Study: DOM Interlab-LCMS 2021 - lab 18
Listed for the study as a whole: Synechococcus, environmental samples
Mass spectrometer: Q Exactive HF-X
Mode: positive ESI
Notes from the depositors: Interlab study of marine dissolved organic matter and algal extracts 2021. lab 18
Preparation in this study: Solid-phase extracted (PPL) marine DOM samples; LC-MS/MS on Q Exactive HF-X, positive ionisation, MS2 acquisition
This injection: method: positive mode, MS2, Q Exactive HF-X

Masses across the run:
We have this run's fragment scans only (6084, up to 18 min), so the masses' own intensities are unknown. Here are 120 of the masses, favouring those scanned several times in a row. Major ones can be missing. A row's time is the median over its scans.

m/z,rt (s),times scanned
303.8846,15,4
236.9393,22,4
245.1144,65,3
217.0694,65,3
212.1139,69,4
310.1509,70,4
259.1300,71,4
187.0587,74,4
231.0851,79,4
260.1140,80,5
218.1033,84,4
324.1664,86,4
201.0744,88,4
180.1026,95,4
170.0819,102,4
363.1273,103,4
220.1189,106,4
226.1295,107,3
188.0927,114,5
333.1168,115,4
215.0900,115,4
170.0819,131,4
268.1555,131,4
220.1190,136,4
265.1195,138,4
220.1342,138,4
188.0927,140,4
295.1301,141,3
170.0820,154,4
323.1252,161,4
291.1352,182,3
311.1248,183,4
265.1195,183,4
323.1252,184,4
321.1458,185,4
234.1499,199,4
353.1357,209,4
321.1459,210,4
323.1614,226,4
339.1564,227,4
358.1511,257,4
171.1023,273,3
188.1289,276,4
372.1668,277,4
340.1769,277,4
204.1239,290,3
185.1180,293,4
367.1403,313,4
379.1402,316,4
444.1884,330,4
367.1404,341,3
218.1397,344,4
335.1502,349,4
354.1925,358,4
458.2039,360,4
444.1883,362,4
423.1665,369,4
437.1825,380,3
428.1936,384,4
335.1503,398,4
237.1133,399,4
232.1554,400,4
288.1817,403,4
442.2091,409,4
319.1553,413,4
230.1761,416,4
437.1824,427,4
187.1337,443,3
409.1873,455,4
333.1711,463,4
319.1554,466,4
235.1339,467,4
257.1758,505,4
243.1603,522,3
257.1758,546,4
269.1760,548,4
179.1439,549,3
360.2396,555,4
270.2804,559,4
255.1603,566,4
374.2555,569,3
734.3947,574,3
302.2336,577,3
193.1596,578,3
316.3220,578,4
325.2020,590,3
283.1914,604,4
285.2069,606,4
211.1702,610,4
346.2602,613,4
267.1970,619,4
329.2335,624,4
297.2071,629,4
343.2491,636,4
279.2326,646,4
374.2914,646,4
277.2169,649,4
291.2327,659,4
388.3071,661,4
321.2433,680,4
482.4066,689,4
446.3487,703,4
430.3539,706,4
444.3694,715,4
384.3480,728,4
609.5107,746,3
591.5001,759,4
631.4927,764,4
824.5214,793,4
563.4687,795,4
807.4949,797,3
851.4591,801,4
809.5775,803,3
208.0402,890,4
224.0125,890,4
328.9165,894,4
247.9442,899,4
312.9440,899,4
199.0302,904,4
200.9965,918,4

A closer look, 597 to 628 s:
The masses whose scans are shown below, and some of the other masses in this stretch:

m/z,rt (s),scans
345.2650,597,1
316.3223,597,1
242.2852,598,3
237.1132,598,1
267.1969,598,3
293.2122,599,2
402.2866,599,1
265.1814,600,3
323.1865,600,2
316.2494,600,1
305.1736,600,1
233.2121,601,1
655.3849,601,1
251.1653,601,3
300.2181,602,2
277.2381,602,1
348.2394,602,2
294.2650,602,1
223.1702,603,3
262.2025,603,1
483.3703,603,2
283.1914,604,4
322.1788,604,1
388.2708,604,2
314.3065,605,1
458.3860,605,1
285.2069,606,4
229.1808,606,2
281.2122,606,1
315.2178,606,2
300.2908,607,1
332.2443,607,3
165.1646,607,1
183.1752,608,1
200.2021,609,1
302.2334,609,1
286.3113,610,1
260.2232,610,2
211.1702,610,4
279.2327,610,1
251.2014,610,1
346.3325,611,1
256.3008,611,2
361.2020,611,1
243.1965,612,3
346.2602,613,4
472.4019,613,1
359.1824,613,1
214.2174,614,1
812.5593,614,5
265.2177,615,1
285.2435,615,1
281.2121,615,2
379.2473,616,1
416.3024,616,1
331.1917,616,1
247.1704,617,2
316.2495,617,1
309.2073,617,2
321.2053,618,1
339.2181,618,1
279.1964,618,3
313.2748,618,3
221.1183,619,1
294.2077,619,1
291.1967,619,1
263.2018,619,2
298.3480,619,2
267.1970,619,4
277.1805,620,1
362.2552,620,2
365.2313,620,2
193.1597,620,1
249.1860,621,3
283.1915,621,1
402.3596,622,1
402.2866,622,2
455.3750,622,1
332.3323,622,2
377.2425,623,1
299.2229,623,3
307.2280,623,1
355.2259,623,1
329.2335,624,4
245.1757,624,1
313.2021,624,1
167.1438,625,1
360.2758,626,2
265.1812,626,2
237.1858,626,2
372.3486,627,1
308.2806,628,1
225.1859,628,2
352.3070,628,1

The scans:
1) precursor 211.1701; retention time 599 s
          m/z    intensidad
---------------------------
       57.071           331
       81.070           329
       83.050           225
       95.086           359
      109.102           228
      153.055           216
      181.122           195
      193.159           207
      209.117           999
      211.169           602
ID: Ion C13H23O2+, likely [M+H]+ of C13H22O2; structure open.

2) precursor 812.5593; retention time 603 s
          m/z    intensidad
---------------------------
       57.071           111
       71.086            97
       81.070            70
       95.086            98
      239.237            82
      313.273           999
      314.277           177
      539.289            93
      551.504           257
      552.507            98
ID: The fragments point to sulfoquinovosyldiacylglycerol: SQDG 16:0_16:0, C41H78O12S, [M+NH4]+. Branching and the place of the chain on the backbone are not determined.

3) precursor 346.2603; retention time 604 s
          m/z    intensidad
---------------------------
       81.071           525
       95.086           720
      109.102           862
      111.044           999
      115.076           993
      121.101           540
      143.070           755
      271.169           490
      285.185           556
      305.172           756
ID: Ion C18H36NO5+, likely [M+NH4]+ of C18H32O5; structure open.

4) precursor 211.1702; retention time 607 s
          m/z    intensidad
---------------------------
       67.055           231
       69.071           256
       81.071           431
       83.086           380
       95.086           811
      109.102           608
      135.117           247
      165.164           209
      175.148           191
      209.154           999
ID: Composition C13H23O2+; not identified further.

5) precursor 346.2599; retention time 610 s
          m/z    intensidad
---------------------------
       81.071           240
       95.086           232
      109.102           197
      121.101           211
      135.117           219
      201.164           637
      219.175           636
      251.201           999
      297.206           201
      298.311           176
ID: Composition C18H36NO5+; not identified further.

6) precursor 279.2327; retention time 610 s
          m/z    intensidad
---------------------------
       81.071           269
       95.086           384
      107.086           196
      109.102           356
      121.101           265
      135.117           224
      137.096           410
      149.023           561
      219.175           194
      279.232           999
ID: Composition C18H31O2+; not identified further.

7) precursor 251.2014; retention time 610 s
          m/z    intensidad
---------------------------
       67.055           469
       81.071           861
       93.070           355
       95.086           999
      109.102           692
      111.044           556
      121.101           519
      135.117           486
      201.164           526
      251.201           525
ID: Composition C16H27O2+; not identified further.

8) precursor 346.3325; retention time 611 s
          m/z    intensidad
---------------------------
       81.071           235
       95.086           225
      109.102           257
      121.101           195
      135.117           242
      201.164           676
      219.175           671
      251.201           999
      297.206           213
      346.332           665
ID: Composition C20H44NO3+; not identified further. A better scan would help confirm this. Some main peaks are unassigned, so the spectrum may be mixed.

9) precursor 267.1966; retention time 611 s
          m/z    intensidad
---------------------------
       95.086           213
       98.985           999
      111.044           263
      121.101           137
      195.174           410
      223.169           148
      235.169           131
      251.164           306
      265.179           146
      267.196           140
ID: Ion C16H27O3+, likely [M+H]+ of C16H26O3; structure open.

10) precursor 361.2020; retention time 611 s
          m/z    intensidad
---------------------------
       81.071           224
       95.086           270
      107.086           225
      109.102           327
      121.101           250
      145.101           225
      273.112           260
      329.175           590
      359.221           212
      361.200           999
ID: Composition C21H29O5+; not identified further.

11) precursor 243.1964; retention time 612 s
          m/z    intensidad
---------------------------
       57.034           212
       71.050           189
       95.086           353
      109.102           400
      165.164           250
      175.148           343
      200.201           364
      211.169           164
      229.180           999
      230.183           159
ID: Ion C14H27O3+, likely [M+H]+ of C14H26O3; structure open.
Chance of each structure for C14H26O3 [M+H]+: 14% methyl 11-oxotridecanoate, CCC(=O)CCCCCCCCCC(=O)OC; 86% not listed

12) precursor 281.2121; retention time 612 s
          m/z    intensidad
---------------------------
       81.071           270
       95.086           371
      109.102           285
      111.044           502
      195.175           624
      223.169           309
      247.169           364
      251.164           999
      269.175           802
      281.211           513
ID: Ion C17H29O3+, likely [M+H]+ of C17H28O3; structure open.

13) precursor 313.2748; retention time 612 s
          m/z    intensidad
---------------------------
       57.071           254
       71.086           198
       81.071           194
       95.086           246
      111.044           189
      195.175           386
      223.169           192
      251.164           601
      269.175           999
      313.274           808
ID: Best ion formula, uncertain: C19H37O3+.

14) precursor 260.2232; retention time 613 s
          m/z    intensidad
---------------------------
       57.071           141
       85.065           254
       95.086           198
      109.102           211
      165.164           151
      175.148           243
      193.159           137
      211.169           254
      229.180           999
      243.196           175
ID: Appears at about the same time as scan 11, and the two masses fit one molecule, C14H26O3, as [M+H]+ there and [M+NH4]+ here. So this ion is probably C14H30NO3+.

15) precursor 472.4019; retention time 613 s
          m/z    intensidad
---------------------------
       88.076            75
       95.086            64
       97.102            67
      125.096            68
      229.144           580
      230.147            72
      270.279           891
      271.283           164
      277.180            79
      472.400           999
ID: Composition C27H54NO5+; not identified further.

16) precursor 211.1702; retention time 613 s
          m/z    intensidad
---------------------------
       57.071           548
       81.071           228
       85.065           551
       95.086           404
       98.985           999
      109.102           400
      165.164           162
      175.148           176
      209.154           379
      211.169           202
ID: Best ion formula, uncertain: C13H23O2+.

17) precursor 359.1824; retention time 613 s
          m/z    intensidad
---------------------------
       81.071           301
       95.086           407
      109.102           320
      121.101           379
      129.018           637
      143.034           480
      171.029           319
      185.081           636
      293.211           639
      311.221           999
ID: Small ions: 121.101 C9H13+, 109.102 C8H13+, 95.086 C7H11+, 81.071 C6H9+.

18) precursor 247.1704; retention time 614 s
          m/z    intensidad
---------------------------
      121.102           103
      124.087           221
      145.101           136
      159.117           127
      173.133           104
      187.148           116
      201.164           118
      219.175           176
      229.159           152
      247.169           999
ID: Composition C16H23O2+; not identified further.

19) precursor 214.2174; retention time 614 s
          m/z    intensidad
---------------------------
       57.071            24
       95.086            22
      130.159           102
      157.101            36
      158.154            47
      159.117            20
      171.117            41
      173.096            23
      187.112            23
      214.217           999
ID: Ion C13H28NO+, likely [M+H]+ of C13H27NO; structure open.

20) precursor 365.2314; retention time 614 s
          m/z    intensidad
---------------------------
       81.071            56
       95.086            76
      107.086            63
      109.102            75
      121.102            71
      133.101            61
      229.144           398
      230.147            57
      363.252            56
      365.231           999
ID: Formula candidates: C19H34NaO5+ 0.26; C16H33N2O7+ 0.09. Small ions: 133.101 C10H13+, 121.102 C9H13+, 109.102 C8H13+, 107.086 C8H11+, 95.086 C7H11+.

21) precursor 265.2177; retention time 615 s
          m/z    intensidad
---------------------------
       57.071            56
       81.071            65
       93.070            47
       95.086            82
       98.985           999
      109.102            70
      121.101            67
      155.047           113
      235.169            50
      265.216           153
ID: Composition C17H29O2+; not identified further. Some main peaks are unassigned, so the spectrum may be mixed.

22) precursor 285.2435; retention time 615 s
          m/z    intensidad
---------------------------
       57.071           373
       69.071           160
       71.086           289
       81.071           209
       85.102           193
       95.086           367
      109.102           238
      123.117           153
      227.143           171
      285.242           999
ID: Composition C17H33O3+; not identified further.

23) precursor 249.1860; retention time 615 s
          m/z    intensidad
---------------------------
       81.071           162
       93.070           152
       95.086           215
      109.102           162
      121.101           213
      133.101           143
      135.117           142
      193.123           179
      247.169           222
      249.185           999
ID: Composition C16H25O2+; not identified further.

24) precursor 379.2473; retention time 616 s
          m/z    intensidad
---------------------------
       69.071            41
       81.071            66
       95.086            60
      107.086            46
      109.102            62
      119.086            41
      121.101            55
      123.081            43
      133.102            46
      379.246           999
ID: Level 3: related to the [M+H]+ ion of 7-hydroxy-1,4a-dimethyl-9-oxo-7-propan-2-yl-2,3,4,4b,5,6,10,10a-octahydrophenanthrene-1-carboxylic acid, CC(C)C1(O)C=C2C(=O)CC3C(C)(C(=O)O)CCCC3(C)C2CC1, with +C2H4O (+44.0262 Da). Formula C22H34O5, [M+H]+. The scaffold is a hypothesis.

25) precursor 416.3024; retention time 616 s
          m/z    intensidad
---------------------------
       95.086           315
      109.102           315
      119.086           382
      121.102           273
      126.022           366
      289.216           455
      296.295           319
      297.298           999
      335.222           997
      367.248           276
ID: Composition C22H42NO6+; not identified further.

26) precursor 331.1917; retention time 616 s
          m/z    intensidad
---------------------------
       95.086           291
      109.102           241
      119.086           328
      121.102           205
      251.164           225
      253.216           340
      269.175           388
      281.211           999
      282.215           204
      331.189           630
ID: Small ions: 121.102 C9H13+, 119.086 C9H11+, 109.102 C8H13+, 95.086 C7H11+.

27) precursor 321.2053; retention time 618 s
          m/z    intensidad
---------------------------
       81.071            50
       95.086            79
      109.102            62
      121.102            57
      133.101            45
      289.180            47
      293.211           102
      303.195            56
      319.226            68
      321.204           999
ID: Mass differences fit H2O to 303.195, CO to 293.211, CH4O to 289.180. Small ions: 133.101 C10H13+, 121.102 C9H13+, 109.102 C8H13+, 95.086 C7H11+, 81.071 C6H9+.

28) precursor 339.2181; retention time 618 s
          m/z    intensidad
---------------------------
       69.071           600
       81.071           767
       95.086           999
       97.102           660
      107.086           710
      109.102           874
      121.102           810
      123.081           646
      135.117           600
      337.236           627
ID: Composition C19H31O5+; not identified further.

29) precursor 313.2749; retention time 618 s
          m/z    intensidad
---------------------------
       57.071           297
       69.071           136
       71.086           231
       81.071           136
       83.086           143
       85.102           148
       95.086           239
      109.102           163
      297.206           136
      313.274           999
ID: Probably MG 16:0, C19H38O4, as [M+H-H2O]+.

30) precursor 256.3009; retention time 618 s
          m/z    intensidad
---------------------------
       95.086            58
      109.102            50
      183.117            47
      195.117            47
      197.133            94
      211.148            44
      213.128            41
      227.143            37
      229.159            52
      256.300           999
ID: No annotation.

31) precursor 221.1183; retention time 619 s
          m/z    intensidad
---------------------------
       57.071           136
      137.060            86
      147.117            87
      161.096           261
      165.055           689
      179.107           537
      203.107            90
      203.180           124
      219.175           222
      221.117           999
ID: Composition C13H17O3+; not identified further. A better scan would help confirm this.

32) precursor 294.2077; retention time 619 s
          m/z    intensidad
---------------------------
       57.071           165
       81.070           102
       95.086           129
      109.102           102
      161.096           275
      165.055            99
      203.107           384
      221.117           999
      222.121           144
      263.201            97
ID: Composition C17H28NO3+; not identified further.

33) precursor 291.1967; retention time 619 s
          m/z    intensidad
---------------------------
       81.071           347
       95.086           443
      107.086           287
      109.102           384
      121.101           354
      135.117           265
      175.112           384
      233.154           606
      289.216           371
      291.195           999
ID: Composition C18H27O3+; not identified further.
Chance of each structure for C18H26O3 [M+H]+: 8% 15,16-bisnor-13-oxo-8(17),11Elabdadien-19-oic acid, C=C1CCC2C(C)(C(=O)O)CCCC2(C)C1C=CC(C)=O; 3% COC(=O)C1(C)CCCC2(C)C(C=CC(C)=O)=CCCC12; 89% not listed

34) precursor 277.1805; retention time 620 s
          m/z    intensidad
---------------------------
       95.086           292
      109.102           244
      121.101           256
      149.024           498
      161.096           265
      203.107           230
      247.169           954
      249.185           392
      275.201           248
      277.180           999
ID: Composition C17H25O3+; not identified further.

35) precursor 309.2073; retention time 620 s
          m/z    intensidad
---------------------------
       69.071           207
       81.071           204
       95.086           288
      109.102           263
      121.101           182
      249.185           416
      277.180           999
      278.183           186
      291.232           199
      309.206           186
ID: Ion C18H29O4+, likely [M+H]+ of C18H28O4; structure open.

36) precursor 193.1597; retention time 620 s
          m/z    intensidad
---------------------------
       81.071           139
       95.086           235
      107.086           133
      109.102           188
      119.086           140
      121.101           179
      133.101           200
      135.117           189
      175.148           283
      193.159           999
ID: Composition C13H21O+; not identified further.

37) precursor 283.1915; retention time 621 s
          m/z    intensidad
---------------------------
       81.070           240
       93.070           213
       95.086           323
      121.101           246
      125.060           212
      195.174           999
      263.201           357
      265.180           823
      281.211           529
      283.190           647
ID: Ion C16H27O4+, likely [M+H]+ of C16H26O4; structure open.

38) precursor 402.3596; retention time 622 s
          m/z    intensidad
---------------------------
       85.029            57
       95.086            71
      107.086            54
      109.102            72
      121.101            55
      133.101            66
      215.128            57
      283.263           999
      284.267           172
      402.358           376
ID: Tentatively 2-hexadecanoyloxyethyl-bis(2-hydroxyethyl)-methylazanium, CCCCCCCCCCCCCCCC(=O)OCC[N+](C)(CCO)CCO or a related isomer (C23H48NO4, [M]+). A better scan would help confirm this.

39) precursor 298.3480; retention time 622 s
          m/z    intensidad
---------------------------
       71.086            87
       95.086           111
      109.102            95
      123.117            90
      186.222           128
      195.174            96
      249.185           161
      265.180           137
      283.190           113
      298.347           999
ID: Best ion formula, uncertain: C20H44N+.

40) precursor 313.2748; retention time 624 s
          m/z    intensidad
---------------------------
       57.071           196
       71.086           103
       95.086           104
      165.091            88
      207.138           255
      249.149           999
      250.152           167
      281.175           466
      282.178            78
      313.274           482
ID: Composition C19H37O3+; not identified further. A better scan would help confirm this. Some main peaks are unassigned, so the spectrum may be mixed.

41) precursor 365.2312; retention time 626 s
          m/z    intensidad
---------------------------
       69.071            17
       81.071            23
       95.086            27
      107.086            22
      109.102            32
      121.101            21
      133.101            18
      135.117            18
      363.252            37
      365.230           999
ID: Best ion formula, uncertain: C19H34NaO5+. Another ion of the same compound would help confirm this.

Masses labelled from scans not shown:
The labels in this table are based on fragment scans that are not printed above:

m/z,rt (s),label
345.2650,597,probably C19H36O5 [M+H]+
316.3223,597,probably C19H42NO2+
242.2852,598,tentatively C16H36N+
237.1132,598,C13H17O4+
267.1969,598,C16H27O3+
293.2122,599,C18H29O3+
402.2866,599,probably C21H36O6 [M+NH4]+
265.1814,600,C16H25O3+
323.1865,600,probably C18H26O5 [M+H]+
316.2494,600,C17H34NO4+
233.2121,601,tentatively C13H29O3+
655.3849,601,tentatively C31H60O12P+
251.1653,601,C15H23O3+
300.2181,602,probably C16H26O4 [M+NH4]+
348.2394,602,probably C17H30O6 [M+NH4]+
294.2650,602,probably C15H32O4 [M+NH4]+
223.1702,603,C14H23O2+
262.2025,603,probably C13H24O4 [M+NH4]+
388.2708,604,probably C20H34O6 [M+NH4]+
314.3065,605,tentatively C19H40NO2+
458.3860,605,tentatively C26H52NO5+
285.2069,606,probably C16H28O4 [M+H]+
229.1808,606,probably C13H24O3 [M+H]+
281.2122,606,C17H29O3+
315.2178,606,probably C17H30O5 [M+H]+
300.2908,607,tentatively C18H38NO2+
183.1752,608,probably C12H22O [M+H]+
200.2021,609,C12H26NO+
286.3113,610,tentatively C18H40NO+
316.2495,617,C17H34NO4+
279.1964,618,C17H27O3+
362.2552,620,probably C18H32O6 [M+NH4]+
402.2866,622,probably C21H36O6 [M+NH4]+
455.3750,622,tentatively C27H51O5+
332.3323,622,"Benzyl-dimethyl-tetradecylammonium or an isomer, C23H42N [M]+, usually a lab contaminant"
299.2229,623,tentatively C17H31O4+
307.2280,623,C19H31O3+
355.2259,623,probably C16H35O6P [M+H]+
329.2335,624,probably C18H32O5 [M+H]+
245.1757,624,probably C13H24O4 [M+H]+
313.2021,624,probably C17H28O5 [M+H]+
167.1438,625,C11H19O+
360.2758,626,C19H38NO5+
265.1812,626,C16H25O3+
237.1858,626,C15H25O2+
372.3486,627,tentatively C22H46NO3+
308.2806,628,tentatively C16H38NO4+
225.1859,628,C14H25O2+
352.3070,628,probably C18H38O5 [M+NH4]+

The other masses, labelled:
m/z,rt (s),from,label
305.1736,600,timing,probably [M+Na]+ of the molecule that gives 300.2181 (C16H26O4)
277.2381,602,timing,probably [M+H]+ of the molecule that gives 294.2650 (C15H32O4)
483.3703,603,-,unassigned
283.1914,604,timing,probably [M+H]+ of the molecule that gives 300.2181 (C16H26O4)
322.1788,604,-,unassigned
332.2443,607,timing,probably [M+NH4]+ of the molecule that gives 315.2178 (C17H30O5)
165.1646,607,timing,probably [M+H-H2O]+ of the molecule that gives 183.1752 (C12H22O)
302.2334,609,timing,probably [M+NH4]+ of the molecule that gives 285.2069 (C16H28O4)
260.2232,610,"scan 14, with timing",probably [M+NH4]+ of the molecule that gives 243.1965 (C14H26O3)
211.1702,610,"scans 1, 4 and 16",probably C13H22O2 [M+H]+
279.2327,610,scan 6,C18H31O2+
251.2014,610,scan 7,C16H27O2+
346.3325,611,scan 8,probably C20H44NO3+ (the spectrum may be mixed)
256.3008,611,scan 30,unassigned
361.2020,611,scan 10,C21H29O5+
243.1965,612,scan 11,probably C14H26O3 [M+H]+
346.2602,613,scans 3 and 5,probably C18H32O5 [M+NH4]+
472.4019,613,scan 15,C27H54NO5+
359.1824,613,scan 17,unassigned
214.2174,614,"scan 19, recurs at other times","probably C13H27NO [M+H]+ (perhaps background, or a peak's tail)"
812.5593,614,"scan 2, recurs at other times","SQDG 16:0_16:0, C41H78O12S [M+NH4]+ (perhaps background, or a peak's tail)"
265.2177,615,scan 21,probably C17H29O2+ (the spectrum may be mixed)
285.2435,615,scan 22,C17H33O3+
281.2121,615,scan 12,probably C17H28O3 [M+H]+
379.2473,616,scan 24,probably C22H34O5 [M+H]+
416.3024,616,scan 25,C22H42NO6+
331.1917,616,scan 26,unassigned
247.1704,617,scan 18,C16H23O2+
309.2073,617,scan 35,probably C18H28O4 [M+H]+
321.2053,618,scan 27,unassigned
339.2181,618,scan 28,C19H31O5+
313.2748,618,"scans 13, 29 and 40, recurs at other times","likely MG 16:0, C19H38O4 [M+H-H2O]+ (perhaps background, or a peak's tail)"
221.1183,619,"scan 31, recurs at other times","probably C13H17O3+ (perhaps background, or a peak's tail)"
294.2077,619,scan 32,C17H28NO3+
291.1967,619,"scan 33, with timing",probably [M+H-H2O]+ of the molecule that gives 309.2073 (C18H28O4)
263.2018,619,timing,probably [M+H-H2O]+ of the molecule that gives 281.2121 (C17H28O3)
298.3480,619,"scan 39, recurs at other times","tentatively C20H44N+ (perhaps background, or a peak's tail)"
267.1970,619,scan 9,probably C16H26O3 [M+H]+
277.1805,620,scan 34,C17H25O3+
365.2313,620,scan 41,tentatively C19H34NaO5+
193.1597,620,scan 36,C13H21O+
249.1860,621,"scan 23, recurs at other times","C16H25O2+ (perhaps background, or a peak's tail)"
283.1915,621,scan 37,probably C16H26O4 [M+H]+
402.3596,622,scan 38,"tentatively 2-hexadecanoyloxyethyl-bis(2-hydroxyethyl)-methylazanium or an isomer, C23H48NO4 [M]+, usually a lab contaminant"
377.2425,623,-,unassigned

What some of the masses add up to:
- At 602 s, 3 masses probably come from one molecule, C16H26O4: 300.2181 [M+NH4]+, 283.1914 [M+H]+ and 305.1736 [M+Na]+.
- At 602 s, 2 masses probably come from one molecule, C15H32O4: 294.2650 [M+NH4]+ and 277.2381 [M+H]+.
- At 606 s, 2 masses probably come from one molecule, C16H28O4: 285.2069 [M+H]+ and 302.2334 [M+NH4]+.
- At 606 s, 2 masses probably come from one molecule, C17H30O5: 315.2178 [M+H]+ and 332.2443 [M+NH4]+.
- At 608 s, 2 masses probably come from one molecule, C12H22O: 183.1752 [M+H]+ and 165.1646 [M+H-H2O]+.
- At 612 s, 2 masses probably come from one molecule, C14H26O3: 243.1965 [M+H]+ and 260.2232 [M+NH4]+.
- At 615 s, 2 masses probably come from one molecule, C17H28O3: 281.2121 [M+H]+ and 263.2018 [M+H-H2O]+.
- At 617 s, 2 masses probably come from one molecule, C18H28O4: 309.2073 [M+H]+ and 291.1967 [M+H-H2O]+.